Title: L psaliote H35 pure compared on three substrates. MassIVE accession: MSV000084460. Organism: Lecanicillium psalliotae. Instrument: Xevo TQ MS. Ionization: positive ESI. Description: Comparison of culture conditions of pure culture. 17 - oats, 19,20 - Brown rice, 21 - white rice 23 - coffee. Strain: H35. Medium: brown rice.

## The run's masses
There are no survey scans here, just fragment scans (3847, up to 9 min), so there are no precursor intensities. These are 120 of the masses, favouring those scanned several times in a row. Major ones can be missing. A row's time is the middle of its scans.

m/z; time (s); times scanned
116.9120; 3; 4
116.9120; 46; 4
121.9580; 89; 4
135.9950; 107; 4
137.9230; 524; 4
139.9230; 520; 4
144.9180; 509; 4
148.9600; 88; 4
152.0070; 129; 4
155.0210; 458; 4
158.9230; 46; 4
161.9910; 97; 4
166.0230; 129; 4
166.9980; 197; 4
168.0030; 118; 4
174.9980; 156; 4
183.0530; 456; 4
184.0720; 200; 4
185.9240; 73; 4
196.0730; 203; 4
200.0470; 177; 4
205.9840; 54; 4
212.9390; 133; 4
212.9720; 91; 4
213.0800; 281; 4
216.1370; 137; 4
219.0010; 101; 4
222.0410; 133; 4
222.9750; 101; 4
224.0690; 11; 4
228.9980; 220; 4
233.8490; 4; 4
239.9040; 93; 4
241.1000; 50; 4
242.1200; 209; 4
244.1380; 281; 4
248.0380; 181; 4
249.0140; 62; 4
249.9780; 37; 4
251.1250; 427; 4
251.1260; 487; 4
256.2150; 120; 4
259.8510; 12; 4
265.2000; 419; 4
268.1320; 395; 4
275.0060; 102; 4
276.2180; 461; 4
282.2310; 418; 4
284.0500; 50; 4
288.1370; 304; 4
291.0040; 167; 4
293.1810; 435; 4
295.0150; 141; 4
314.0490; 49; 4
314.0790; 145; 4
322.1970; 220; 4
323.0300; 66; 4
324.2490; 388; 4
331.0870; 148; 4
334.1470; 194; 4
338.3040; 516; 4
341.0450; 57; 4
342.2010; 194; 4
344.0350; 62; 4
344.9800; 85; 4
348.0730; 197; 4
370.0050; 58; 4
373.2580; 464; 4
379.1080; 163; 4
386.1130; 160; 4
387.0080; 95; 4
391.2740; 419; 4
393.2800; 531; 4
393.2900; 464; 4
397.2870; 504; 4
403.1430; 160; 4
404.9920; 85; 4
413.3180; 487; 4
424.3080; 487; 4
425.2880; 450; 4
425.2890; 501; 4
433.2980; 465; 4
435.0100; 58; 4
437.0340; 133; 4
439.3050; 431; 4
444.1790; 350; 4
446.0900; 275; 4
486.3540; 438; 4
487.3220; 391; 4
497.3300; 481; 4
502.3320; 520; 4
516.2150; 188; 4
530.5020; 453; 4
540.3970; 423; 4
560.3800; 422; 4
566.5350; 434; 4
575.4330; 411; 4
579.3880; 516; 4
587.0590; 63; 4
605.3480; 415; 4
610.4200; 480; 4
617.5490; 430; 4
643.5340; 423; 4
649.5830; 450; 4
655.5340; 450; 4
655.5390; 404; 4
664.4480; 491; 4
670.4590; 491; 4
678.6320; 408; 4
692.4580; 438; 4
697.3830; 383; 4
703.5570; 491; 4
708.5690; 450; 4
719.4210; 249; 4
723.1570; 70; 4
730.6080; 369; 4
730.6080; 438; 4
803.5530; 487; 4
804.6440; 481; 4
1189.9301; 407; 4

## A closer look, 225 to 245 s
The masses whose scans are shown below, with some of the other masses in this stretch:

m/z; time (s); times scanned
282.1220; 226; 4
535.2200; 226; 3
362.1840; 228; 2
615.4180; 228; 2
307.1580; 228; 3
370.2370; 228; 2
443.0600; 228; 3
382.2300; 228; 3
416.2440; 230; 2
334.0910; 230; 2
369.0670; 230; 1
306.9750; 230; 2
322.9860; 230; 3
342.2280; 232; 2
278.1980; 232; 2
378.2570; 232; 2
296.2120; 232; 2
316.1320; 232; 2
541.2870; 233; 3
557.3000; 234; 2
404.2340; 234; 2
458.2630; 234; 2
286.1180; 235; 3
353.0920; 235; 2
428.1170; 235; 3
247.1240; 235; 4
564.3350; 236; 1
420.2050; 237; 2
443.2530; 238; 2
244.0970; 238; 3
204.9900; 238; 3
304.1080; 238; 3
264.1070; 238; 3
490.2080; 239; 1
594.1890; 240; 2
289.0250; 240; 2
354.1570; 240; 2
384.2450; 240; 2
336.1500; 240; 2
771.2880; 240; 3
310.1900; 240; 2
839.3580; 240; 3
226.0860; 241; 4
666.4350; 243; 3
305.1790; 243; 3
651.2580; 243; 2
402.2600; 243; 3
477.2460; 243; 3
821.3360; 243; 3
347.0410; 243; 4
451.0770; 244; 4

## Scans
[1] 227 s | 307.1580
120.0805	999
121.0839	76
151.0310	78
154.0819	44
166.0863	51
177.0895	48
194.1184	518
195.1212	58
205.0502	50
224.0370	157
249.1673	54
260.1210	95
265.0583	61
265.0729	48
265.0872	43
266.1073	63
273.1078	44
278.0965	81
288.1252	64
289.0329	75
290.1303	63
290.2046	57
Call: Fragments with one fitting formula: 120.0805 C8H10N+. Tentative formulas, best first: C17H24ClN2O+, score 0.33. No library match.

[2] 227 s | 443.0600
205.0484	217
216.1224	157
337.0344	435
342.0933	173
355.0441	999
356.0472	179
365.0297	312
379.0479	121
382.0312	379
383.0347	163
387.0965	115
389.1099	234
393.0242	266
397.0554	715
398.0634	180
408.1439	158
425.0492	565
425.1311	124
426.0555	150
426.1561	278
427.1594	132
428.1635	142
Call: Ion formula probably C19H16NaO11+.
Fragment ions:
- 425.0492: C19H14NaO10+ loss of H2O
- 398.0634: C18H15NaO9+•
- 397.0554: C18H14NaO9+ loss of CH2O2
- 205.0484: C9H10NaO4+

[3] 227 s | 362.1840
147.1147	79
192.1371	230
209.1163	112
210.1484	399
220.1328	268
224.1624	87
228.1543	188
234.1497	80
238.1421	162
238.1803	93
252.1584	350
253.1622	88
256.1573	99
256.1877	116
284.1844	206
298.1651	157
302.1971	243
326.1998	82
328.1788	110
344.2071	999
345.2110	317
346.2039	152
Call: No formula scored well. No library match.

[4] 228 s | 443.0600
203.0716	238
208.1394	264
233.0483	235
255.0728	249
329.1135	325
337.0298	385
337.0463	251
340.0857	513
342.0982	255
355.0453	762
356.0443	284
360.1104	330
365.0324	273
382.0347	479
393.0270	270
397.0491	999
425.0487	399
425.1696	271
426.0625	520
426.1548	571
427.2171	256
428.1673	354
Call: Ion formula probably C19H16NaO11+. A better scan would help confirm this.

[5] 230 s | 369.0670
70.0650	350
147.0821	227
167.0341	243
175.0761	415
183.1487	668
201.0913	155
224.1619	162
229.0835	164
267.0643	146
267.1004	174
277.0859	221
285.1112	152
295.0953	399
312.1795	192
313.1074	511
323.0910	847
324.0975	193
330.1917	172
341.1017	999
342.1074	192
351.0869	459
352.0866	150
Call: Fragments with one fitting formula: 70.0650 C4H8N+. No formula scored well. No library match.

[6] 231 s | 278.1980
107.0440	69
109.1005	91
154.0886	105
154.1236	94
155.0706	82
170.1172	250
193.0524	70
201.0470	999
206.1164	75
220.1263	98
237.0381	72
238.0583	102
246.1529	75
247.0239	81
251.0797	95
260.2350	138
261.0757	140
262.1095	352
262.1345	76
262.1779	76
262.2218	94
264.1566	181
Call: No formula scored well. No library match.

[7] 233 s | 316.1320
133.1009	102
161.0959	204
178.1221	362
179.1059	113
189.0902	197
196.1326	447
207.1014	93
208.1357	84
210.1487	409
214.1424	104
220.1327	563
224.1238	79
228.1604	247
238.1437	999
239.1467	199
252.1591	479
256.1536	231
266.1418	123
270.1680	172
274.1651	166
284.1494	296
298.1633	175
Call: Fragments with one fitting formula: 133.1009 C10H13+. Tentative formulas, best first: C14H23NO5P+, score 0.42. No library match.

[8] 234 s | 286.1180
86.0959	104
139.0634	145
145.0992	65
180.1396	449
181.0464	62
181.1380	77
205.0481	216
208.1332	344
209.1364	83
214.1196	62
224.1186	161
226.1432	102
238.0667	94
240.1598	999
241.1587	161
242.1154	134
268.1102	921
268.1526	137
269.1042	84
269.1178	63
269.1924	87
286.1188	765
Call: Fragments with one fitting formula: 86.0959 C5H12N+. No formula scored well. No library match.

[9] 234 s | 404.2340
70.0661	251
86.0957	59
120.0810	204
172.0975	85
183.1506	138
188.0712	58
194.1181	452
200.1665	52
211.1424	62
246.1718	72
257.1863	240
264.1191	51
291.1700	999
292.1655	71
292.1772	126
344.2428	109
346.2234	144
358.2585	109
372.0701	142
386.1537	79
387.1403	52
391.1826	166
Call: Fragments with one fitting formula: 172.0975 C8H14NO3+, 120.0810 C8H10N+. No formula scored well. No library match.

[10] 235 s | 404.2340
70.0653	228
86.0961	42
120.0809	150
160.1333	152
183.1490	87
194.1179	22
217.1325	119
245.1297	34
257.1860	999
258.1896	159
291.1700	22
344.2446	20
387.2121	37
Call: Fragments with one fitting formula: 120.0809 C8H10N+, 70.0653 C4H8N+. No formula scored well. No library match.

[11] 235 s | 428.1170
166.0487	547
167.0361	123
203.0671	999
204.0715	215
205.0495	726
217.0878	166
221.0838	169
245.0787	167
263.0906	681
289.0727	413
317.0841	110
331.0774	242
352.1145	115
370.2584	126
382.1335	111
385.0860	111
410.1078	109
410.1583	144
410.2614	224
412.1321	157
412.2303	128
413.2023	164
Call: Precursor loses H2O to 410.1078. Tentative formulas, best first: C14H26N3O8S2+, score 0.12. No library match.

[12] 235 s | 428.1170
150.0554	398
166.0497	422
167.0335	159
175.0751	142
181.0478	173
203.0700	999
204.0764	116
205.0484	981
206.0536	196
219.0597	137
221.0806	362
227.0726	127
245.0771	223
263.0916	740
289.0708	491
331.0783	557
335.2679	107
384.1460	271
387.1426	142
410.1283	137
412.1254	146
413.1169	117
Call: Ion formula probably C22H22NO6S+.
Fragment ions:
- 384.1460: C21H22NO6+ loss of CS
- 331.0783: C21H15O2S+
- 289.0708: C15H13O6+
- 263.0916: C14H15O5+
- 227.0726: C17H9N+•
- 221.0806: C12H13O4+
- 203.0700: C12H11O3+
- 175.0751: C11H11O2+
- 167.0335: C8H7O4+
- 166.0497: C8H8NO3+
- 150.0554: C8H8NO2+
Ranked candidates for C22H21NO6S [M+H]+:
- 0.29 Cc1ccc(S(=O)(=O)NC(C)C(=O)Oc2ccc3c4c(c(=O)oc3c2)CCC4)cc1
- 0.13 Cc1ccc(S(=O)(=O)NCCC(=O)Oc2ccc3c4c(c(=O)oc3c2)CCC4)cc1
- 0.58 something else

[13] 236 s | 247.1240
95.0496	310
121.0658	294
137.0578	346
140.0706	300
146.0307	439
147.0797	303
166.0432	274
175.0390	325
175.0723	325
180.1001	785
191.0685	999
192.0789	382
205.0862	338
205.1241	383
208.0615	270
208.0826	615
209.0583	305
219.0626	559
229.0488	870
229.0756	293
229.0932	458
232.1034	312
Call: No formula scored well. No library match.

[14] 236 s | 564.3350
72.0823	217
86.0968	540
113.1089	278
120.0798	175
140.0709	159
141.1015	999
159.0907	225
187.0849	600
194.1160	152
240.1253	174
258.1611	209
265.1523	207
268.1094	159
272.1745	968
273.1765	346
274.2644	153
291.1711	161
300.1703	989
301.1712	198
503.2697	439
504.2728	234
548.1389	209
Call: Fragments with one fitting formula: 140.0709 C7H10NO2+, 86.0968 C5H12N+. No formula scored well. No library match.

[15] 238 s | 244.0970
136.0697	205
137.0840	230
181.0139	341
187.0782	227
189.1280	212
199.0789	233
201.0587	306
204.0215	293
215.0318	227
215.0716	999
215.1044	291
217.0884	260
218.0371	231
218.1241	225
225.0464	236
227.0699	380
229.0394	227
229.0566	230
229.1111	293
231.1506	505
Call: Ion formula probably C14H14NO3+.

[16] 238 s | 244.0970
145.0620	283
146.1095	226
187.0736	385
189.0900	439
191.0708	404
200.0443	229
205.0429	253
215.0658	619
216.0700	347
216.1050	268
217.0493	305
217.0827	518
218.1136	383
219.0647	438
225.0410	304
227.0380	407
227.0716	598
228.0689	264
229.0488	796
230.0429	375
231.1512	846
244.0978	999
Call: Ion formula probably C14H14NO3+. A better scan would help confirm this.

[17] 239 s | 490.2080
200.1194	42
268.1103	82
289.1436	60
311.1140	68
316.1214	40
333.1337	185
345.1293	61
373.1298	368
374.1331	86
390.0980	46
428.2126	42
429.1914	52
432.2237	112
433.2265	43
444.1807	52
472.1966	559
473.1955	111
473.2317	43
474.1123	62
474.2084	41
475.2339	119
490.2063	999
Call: Ion formula probably C25H32NO9+.
Fragment ions:
- 490.2063: C25H32NO9+ (precursor)
- 472.1966: C25H30NO8+ loss of H2O
- 429.1914: C24H29O7+ loss of CH3NO2
- 373.1298: C20H21O7+
- 333.1337: C18H21O6+
- 311.1140: C15H19O7+
- 289.1436: C17H21O4+
- 268.1103: C17H16O3+•
Ranked candidates for C25H31NO9 [M+H]+:
- 0.13 nocamycin E, CC(C=CC(O)=C1C(=O)CNC1=O)=CC(C)C1OC23OC(C(=O)CC2(C)OC(C)C3C(=O)O)C1C
- 0.87 something else

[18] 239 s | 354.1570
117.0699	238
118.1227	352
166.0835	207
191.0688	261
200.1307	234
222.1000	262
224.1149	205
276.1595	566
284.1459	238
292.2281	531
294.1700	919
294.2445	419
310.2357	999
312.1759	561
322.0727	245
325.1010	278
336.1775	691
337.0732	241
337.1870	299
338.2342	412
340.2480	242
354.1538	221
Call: Fragments with one fitting formula: 118.1227 C6H16NO+, 117.0699 C9H9+. No formula scored well. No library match.

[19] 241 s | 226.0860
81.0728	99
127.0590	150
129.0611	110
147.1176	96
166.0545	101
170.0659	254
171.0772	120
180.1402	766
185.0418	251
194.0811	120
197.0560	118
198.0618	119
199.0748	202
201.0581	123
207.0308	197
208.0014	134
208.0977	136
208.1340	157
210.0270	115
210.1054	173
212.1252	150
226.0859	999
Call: Ion formula probably C14H12NO2+. Another ion of the same compound would help confirm this.

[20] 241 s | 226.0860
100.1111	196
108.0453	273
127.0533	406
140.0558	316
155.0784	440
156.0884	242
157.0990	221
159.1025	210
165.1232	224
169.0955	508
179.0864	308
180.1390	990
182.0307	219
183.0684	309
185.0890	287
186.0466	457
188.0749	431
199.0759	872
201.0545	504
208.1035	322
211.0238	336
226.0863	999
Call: Ion formula probably C14H12NO2+. Another ion of the same compound would help confirm this.

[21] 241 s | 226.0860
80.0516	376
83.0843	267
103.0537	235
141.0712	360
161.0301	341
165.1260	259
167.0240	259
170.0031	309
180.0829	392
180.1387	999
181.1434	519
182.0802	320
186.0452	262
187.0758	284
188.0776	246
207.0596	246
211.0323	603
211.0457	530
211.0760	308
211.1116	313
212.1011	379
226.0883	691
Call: Fragments with one fitting formula: 103.0537 C8H7+. No formula scored well. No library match.

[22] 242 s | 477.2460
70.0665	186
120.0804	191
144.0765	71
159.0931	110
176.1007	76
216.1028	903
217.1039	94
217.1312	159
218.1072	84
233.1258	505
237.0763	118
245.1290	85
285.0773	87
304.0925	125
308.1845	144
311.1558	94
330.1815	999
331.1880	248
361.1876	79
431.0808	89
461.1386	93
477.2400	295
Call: Ion formula probably C22H33N6O6+.
Fragment ions:
- 361.1876: C18H25N4O4+
- 331.1880: C16H23N6O2+
- 330.1815: C18H24N3O3+
- 308.1845: C15H24N4O3+•
- 304.0925: C14H14N3O5+
- 285.0773: C16H13O5+
- 245.1290: C14H17N2O2+
- 237.0763: C12H13O5+
- 233.1258: C8H17N4O4+
- 216.1028: C13H14NO2+
- 144.0765: C5H10N3O2+
- 120.0804: C8H10N+
Ranked candidates for C22H32N6O6 [M+H]+:
- 0.11 CC(O)C(NC(=O)CNC(=O)C1CCCN1C(=O)C(N)Cc1ccccc1)C(=O)NCC(N)=O (in silico)
- 0.89 something else

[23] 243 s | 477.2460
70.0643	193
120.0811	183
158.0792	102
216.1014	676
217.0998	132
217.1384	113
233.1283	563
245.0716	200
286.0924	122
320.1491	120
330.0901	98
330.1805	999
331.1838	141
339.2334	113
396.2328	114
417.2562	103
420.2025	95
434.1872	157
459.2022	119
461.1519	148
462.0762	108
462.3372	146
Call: Fragments with one fitting formula: 120.0811 C8H10N+. Tentative formulas, best first: C22H41N2O5S2+, score 0.11. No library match.

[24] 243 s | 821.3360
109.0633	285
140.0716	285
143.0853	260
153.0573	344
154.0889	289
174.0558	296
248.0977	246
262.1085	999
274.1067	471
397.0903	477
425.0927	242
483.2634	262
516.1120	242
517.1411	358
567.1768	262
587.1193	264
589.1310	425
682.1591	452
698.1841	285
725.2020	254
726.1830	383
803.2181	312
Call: Fragments with one fitting formula: 143.0853 C11H11+, 140.0716 C7H10NO2+. No formula scored well. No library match.

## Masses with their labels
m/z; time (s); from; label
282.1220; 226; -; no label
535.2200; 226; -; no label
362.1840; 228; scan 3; no label
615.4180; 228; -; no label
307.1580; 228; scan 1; no label
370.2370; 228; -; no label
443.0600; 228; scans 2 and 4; tentatively C19H16NaO11+
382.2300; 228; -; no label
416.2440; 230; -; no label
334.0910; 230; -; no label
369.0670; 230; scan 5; no label
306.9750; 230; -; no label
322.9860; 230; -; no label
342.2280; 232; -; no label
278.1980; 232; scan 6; no label
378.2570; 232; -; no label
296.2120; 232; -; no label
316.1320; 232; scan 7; no label
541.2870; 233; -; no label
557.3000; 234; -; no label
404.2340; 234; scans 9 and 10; no label
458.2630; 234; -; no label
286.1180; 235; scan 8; no label
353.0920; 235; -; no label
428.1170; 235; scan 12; tentatively C22H22NO6S+
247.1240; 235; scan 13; no label
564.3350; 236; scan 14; no label
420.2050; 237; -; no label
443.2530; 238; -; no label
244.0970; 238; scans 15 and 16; tentatively C14H14NO3+
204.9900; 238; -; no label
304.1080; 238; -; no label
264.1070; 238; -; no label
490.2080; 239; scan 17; tentatively C25H32NO9+
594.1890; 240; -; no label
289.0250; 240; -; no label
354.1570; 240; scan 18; no label
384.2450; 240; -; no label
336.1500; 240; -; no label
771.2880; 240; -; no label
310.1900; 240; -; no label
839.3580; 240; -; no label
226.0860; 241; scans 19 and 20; tentatively C14H12NO2+
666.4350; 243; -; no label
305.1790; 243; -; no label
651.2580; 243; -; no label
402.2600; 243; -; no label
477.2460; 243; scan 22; tentatively C22H33N6O6+
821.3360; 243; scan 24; no label
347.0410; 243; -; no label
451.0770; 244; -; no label